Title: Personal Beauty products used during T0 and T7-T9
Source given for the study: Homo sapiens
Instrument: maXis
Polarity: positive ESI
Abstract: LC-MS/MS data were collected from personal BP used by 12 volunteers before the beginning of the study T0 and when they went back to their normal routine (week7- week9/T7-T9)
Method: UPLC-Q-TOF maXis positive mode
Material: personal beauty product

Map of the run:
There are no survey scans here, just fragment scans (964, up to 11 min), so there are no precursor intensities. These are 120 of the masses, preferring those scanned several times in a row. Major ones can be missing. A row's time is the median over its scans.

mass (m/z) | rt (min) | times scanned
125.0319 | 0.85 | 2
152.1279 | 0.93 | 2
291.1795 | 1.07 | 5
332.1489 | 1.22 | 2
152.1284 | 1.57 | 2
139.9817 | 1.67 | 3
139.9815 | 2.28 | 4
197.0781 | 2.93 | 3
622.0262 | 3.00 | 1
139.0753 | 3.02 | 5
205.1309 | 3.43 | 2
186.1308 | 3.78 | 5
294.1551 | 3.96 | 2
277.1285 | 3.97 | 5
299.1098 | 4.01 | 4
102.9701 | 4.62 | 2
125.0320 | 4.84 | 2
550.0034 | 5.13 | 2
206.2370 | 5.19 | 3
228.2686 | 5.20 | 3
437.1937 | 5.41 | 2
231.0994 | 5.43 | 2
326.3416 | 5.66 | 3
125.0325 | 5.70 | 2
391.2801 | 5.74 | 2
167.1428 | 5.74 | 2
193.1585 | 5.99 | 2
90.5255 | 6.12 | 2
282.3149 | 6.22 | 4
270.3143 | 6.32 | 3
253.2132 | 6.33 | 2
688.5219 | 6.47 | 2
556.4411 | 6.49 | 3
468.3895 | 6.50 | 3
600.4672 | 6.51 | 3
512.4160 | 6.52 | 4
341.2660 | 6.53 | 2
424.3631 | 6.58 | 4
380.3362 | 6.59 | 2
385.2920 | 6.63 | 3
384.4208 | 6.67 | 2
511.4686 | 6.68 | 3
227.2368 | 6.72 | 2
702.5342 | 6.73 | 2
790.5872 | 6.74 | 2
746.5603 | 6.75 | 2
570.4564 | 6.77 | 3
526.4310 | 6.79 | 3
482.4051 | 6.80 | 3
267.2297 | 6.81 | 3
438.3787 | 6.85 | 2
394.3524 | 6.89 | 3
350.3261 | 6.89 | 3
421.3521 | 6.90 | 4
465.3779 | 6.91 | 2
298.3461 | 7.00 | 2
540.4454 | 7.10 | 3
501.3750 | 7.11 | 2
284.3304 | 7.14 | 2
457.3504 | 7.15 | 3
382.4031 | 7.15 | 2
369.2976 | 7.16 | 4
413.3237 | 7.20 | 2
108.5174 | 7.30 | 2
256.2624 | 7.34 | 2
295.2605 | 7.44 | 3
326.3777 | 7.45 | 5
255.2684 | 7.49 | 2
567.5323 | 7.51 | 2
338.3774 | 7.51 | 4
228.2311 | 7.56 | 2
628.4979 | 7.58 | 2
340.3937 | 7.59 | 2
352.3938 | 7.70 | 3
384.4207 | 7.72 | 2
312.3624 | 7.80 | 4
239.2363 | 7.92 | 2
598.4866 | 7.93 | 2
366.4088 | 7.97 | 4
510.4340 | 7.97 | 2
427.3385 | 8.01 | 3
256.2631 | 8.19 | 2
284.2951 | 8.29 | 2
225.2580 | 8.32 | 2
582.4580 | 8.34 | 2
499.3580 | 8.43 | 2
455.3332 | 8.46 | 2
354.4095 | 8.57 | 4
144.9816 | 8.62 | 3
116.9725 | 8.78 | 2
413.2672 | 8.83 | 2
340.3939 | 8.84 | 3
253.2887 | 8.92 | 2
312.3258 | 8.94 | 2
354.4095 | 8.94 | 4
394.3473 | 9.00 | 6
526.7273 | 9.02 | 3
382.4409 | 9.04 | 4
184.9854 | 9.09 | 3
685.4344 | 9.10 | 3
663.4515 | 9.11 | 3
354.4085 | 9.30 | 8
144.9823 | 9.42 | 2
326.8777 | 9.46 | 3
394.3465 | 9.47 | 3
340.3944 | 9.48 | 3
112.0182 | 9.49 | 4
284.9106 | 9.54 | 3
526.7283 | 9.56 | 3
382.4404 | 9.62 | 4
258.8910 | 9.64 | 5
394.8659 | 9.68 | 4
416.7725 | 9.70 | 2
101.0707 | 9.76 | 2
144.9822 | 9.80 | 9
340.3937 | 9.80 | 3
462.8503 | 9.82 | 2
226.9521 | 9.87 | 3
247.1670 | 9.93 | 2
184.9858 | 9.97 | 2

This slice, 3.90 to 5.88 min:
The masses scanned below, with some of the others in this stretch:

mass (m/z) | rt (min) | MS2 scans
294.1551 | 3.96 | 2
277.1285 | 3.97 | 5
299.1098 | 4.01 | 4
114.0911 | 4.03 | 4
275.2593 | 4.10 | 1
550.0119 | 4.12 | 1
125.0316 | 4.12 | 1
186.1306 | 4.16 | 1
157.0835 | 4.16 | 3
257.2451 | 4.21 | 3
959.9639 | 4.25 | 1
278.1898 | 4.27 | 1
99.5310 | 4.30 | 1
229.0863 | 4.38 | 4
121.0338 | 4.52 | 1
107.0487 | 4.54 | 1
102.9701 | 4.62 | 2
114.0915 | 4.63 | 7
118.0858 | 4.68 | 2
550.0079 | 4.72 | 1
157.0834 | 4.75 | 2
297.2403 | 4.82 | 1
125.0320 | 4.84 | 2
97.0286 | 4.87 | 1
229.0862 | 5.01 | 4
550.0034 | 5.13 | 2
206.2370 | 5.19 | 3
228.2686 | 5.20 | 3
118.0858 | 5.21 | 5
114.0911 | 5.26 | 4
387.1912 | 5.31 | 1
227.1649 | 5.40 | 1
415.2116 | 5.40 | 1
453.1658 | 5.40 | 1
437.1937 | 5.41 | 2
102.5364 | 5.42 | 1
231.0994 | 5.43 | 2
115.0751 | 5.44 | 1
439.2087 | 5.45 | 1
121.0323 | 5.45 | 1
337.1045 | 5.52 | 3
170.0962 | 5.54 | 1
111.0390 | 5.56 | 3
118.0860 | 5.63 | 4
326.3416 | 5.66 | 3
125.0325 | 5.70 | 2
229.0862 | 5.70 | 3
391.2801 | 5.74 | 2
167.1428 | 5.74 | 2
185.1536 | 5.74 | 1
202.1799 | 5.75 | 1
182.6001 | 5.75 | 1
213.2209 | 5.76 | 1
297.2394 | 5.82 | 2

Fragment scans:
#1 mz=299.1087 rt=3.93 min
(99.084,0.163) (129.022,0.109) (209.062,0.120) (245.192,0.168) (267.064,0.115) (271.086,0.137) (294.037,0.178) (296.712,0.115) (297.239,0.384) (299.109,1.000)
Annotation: Composition C12H20NaO7+; not identified further. This scan alone may not settle the call. Much of the strong signal is not assigned to this ion.

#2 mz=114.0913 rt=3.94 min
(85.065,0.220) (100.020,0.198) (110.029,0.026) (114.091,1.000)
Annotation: Composition C6H12NO+; not identified further.

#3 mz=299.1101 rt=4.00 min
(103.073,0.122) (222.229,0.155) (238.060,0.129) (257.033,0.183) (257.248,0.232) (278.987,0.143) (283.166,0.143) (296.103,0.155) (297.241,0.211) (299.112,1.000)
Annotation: Composition C12H20NaO7+; not identified further. This scan alone may not settle the call. Much of the strong signal is not assigned to this ion.

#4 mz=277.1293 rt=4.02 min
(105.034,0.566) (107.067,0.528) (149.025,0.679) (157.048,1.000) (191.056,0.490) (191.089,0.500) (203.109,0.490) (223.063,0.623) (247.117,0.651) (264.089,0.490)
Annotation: [M+H]+ of C12H20O7: Triethyl citrate, CCOC(=O)CC(O)(CC(=O)OCC)C(=O)OCC, or an isomer much like it. Much of the strong signal is not assigned to this ion.

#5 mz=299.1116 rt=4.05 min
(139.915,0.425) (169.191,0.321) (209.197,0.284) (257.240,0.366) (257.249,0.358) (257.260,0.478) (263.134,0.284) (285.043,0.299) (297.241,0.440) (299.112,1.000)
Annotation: Elutes with scan 4, and together they fit one molecule, C12H20O7, as [M+H]+ there and [M+Na]+ here. So this ion is probably C12H20NaO7+.

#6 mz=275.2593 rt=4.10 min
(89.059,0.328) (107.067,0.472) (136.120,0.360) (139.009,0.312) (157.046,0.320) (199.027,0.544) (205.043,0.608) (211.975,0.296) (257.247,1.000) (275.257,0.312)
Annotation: Best ion formula, uncertain: C16H35O3+. Another ion of the same compound would help confirm this. Much of the strong signal is not assigned to this ion.

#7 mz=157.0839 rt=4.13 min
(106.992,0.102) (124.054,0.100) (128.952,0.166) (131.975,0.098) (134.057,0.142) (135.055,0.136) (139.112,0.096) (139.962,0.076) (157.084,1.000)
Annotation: Best ion formula, uncertain: C6H14NaO3+. Another ion of the same compound would help confirm this.

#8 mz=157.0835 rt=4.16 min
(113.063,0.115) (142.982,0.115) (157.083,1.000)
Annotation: Best ion formula, uncertain: C6H14NaO3+. Another ion of the same compound would help confirm this.

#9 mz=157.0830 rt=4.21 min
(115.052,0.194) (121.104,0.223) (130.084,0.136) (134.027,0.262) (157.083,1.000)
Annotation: Best ion formula, uncertain: C6H14NaO3+. Another ion of the same compound would help confirm this.

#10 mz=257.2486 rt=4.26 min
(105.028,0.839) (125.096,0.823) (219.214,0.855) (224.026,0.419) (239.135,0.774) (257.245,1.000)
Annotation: Best ion formula, uncertain: C16H33O2+. This scan alone may not settle the call.

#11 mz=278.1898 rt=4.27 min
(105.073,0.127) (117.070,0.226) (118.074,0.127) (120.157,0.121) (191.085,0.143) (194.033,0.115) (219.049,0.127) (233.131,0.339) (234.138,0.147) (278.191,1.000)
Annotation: Composition C20H24N+; not identified further.

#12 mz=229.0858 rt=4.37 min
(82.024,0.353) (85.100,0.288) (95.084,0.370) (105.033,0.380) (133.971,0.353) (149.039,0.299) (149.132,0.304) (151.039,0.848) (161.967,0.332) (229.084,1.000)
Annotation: Ion C14H13O3+, likely [M+H]+ of C14H12O3; structure open.

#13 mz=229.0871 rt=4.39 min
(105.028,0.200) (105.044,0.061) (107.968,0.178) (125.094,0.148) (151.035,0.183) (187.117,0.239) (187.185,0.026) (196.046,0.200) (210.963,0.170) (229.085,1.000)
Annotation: Best ion formula, uncertain: C14H13O3+. This scan alone may not settle the call.

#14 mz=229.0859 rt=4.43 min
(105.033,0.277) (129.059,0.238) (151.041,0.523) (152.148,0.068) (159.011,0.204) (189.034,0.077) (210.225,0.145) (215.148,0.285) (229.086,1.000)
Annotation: Best ion formula, uncertain: C14H13O3+.

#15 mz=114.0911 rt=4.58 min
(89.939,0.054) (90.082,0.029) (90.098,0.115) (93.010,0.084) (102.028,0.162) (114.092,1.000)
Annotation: Best ion formula, uncertain: C6H12NO+.

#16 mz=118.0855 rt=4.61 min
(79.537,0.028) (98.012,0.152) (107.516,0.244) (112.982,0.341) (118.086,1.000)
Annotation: Best ion formula, uncertain: C5H12NO2+. This scan alone may not settle the call.

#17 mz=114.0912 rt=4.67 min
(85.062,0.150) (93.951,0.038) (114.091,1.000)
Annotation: Composition C6H12NO+; not identified further. This scan alone may not settle the call.

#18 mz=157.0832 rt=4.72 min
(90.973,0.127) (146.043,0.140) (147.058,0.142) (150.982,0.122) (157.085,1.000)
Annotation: Best ion formula, uncertain: C6H14NaO3+. Another ion of the same compound would help confirm this.

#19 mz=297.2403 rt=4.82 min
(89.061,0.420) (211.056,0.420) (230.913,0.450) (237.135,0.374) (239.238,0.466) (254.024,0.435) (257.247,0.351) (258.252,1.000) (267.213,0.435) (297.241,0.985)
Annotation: Best ion formula, uncertain: C18H33O3+. This scan alone may not settle the call. Much of the strong signal is not assigned to this ion.

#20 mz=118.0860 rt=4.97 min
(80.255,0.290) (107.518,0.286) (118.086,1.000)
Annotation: Composition C5H12NO2+; not identified further. This scan alone may not settle the call.

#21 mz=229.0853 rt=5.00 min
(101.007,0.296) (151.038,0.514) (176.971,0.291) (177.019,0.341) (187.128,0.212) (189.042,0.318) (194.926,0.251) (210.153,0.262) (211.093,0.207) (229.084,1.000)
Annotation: Best ion formula, uncertain: C14H13O3+. This scan alone may not settle the call. Much of the strong signal is not assigned to this ion.

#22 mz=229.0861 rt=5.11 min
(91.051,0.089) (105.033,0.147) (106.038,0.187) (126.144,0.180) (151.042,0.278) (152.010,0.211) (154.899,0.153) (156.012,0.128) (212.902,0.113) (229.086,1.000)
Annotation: Best ion formula, uncertain: C14H13O3+.

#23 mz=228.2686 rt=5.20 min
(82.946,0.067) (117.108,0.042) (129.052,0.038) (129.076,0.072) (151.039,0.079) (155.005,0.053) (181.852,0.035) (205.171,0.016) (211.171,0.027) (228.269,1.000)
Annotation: Best ion formula, uncertain: C15H34N+.

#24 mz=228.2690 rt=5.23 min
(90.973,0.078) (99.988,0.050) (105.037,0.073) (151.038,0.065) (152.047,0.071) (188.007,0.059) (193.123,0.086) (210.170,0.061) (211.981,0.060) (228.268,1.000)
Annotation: Best ion formula, uncertain: C15H34N+.

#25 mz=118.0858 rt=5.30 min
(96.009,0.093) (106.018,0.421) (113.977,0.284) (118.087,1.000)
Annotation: Best ion formula, uncertain: C5H12NO2+. This scan alone may not settle the call.

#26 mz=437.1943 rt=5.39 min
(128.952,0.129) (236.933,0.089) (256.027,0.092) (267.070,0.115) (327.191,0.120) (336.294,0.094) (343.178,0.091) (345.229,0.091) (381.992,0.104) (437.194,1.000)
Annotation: Best ion formula, uncertain: C24H30NaO6+. Another ion of the same compound would help confirm this.

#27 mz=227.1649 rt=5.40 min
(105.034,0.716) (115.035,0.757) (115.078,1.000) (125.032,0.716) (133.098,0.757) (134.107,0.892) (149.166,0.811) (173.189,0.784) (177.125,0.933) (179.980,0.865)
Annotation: Composition C13H23O3+; not identified further. This scan alone may not settle the call. Much of the strong signal is not assigned to this ion.

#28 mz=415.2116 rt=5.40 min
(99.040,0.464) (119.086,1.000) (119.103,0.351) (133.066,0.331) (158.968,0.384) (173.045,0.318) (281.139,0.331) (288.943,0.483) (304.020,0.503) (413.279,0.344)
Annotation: Best ion formula, uncertain: C24H31O6+. This scan alone may not settle the call. Much of the strong signal is not assigned to this ion.

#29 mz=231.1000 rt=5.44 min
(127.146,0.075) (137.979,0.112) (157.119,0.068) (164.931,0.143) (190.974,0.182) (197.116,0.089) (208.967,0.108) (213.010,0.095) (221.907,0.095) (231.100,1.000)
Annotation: Composition C12H16NaO3+; not identified further. Another ion of the same compound would help confirm this.

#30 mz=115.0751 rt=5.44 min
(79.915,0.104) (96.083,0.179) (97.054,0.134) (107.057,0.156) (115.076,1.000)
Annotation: Best ion formula, uncertain: C6H11O2+. May be an in-source fragment.

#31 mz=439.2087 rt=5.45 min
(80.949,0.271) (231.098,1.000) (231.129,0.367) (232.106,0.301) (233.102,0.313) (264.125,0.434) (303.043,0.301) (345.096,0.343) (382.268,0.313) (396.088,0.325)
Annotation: Composition C24H32NaO6+; not identified further. Another ion of the same compound would help confirm this. Much of the strong signal is not assigned to this ion.

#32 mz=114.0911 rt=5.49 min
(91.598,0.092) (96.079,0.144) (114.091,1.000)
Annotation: Composition C6H12NO+; not identified further. This scan alone may not settle the call.

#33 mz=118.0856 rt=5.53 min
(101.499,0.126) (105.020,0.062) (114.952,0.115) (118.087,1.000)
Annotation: Best ion formula, uncertain: C5H12NO2+. This scan alone may not settle the call.

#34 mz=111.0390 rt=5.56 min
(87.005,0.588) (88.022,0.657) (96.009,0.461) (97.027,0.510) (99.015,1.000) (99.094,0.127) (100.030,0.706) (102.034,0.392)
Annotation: Unknown.

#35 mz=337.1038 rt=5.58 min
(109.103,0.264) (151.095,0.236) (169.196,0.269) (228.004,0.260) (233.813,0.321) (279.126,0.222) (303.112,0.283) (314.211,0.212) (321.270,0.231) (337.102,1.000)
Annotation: Composition C18H18NaO5+; not identified further. Another ion of the same compound would help confirm this. Much of the strong signal is not assigned to this ion.

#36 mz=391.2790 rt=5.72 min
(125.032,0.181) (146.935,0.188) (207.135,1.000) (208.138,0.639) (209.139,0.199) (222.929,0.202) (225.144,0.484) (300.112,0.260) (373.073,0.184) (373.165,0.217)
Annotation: Composition C22H40NaO4+; not identified further. Another ion of the same compound would help confirm this. Much of the strong signal is not assigned to this ion.

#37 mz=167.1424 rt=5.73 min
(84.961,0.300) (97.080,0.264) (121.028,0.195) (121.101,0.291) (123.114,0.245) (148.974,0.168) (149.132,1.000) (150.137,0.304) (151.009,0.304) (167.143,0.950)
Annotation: Best ion formula, uncertain: C11H19O+.

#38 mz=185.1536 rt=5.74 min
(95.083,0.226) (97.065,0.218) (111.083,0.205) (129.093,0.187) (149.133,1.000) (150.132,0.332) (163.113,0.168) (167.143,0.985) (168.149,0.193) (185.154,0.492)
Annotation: [M+H]+ of C11H20O2; a weak lead is gamma-Undecalactone, CCCCCCCC1CCC(=O)O1 or something close to it.

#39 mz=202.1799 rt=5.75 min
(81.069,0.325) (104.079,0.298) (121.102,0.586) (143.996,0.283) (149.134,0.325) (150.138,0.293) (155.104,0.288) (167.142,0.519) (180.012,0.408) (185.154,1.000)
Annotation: Appears at about the same time as scan 38, and together they fit one molecule, C11H20O2, as [M+H]+ there and [M+NH4]+ here. The ion is then C11H24NO2+.

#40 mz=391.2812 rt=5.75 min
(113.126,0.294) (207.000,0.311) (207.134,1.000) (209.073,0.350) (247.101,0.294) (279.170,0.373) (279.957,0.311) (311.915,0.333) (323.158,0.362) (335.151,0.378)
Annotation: Appears at about the same time as scan 38, and the two masses fit one molecule, C11H20O2, as [M+H]+ there and [2M+Na]+ here. That would make the ion C22H40NaO4+.

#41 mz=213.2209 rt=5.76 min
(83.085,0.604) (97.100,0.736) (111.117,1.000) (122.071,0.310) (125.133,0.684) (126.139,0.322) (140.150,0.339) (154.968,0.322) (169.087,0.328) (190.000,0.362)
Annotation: Composition C14H29O+; not identified further. (p = 0.92).
Assigned peaks:
83.085 = C6H11+
97.100 = C7H13+
111.117 = C8H15+
125.133 = C9H17+ loss of C5H12O

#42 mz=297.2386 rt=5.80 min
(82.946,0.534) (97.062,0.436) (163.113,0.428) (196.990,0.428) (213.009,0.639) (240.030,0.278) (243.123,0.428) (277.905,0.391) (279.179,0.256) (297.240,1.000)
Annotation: Best ion formula, uncertain: C16H34NaO3+. Another ion of the same compound would help confirm this. Much of the strong signal is not assigned to this ion.

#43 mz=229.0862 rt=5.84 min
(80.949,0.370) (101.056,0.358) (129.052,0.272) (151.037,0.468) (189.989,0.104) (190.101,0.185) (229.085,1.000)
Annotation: Best ion formula, uncertain: C14H13O3+. This scan alone may not settle the call.

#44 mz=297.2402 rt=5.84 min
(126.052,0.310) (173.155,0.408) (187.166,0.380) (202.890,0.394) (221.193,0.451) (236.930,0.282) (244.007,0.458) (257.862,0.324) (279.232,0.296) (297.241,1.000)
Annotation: Composition C16H34NaO3+; not identified further. Another ion of the same compound would help confirm this. Much of the strong signal is not assigned to this ion.

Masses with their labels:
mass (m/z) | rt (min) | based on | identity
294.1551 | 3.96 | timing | probably [M+NH4]+ of the molecule that gives 277.1285 (likely Triethyl citrate or an isomer), usually a lab contaminant
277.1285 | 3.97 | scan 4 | likely Triethyl citrate or an isomer, C12H20O7 [M+H]+ (the spectrum may be mixed), usually a lab contaminant
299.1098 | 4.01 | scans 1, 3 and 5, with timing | probably [M+Na]+ of the molecule that gives 277.1285 (likely Triethyl citrate or an isomer), usually a lab contaminant
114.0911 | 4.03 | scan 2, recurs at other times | probably C6H12NO+ (perhaps background, or a peak's tail)
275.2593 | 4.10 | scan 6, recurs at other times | tentatively C16H35O3+ (the spectrum may be mixed) (perhaps background, or a peak's tail)
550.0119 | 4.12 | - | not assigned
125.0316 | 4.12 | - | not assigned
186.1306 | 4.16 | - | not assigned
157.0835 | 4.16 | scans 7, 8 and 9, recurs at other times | tentatively C6H14NaO3+ (perhaps background, or a peak's tail)
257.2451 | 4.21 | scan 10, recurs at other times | tentatively C16H33O2+ (perhaps background, or a peak's tail)
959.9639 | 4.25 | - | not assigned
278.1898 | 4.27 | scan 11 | probably C20H24N+
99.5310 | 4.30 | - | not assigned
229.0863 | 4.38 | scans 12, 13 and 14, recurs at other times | probably C14H12O3 [M+H]+ (perhaps background, or a peak's tail)
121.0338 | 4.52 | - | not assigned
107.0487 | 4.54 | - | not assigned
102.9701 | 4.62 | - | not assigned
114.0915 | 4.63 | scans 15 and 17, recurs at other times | tentatively C6H12NO+ (perhaps background, or a peak's tail)
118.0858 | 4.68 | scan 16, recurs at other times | tentatively C5H12NO2+ (perhaps background, or a peak's tail)
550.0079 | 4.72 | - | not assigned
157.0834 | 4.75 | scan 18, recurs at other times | tentatively C6H14NaO3+ (perhaps background, or a peak's tail)
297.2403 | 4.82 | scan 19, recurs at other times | tentatively C18H33O3+ (the spectrum may be mixed) (perhaps background, or a peak's tail)
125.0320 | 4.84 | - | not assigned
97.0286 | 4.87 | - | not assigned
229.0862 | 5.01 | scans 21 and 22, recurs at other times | tentatively C14H13O3+ (the spectrum may be mixed) (perhaps background, or a peak's tail)
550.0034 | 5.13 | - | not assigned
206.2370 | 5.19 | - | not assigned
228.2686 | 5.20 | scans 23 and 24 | tentatively C15H34N+
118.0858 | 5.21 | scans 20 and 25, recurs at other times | probably C5H12NO2+ (perhaps background, or a peak's tail)
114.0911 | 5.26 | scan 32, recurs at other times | probably C6H12NO+ (perhaps background, or a peak's tail)
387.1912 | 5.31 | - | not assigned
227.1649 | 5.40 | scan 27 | probably C13H23O3+ (the spectrum may be mixed)
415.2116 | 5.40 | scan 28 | tentatively C24H31O6+ (the spectrum may be mixed)
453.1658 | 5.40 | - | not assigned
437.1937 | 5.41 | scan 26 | tentatively C24H30NaO6+
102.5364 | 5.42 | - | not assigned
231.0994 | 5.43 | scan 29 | probably C12H16NaO3+
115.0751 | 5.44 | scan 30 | tentatively C6H11O2+
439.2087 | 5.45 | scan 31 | probably C24H32NaO6+ (the spectrum may be mixed)
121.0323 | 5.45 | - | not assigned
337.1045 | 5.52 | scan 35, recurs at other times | probably C18H18NaO5+ (the spectrum may be mixed) (perhaps background, or a peak's tail)
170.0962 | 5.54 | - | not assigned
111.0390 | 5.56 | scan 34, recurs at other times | not assigned (perhaps background, or a peak's tail)
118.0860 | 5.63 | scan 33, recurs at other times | tentatively C5H12NO2+ (perhaps background, or a peak's tail)
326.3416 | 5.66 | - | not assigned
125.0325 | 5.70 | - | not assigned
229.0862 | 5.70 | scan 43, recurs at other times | tentatively C14H13O3+ (perhaps background, or a peak's tail)
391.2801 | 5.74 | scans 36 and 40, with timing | probably [2M+Na]+ of the molecule that gives 185.1536 (tentatively gamma-Undecalactone or an isomer)
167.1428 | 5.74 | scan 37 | tentatively C11H19O+
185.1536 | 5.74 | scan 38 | tentatively gamma-Undecalactone or an isomer, C11H20O2 [M+H]+
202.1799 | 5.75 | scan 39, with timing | probably [M+NH4]+ of the molecule that gives 185.1536 (tentatively gamma-Undecalactone or an isomer)
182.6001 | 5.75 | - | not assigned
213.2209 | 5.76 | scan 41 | C14H29O+
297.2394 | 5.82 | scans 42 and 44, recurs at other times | tentatively C16H34NaO3+ (the spectrum may be mixed) (perhaps background, or a peak's tail)

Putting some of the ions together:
- At 3.97 min, 3 masses probably come from one molecule, likely Triethyl citrate or an isomer (C12H20O7), usually a lab contaminant: 277.1285 [M+H]+, 299.1098 [M+Na]+ and 294.1551 [M+NH4]+.
- At 5.74 min, 3 masses probably come from one molecule, tentatively gamma-Undecalactone or an isomer (C11H20O2): 185.1536 [M+H]+, 202.1799 [M+NH4]+ and 391.2801 [2M+Na]+.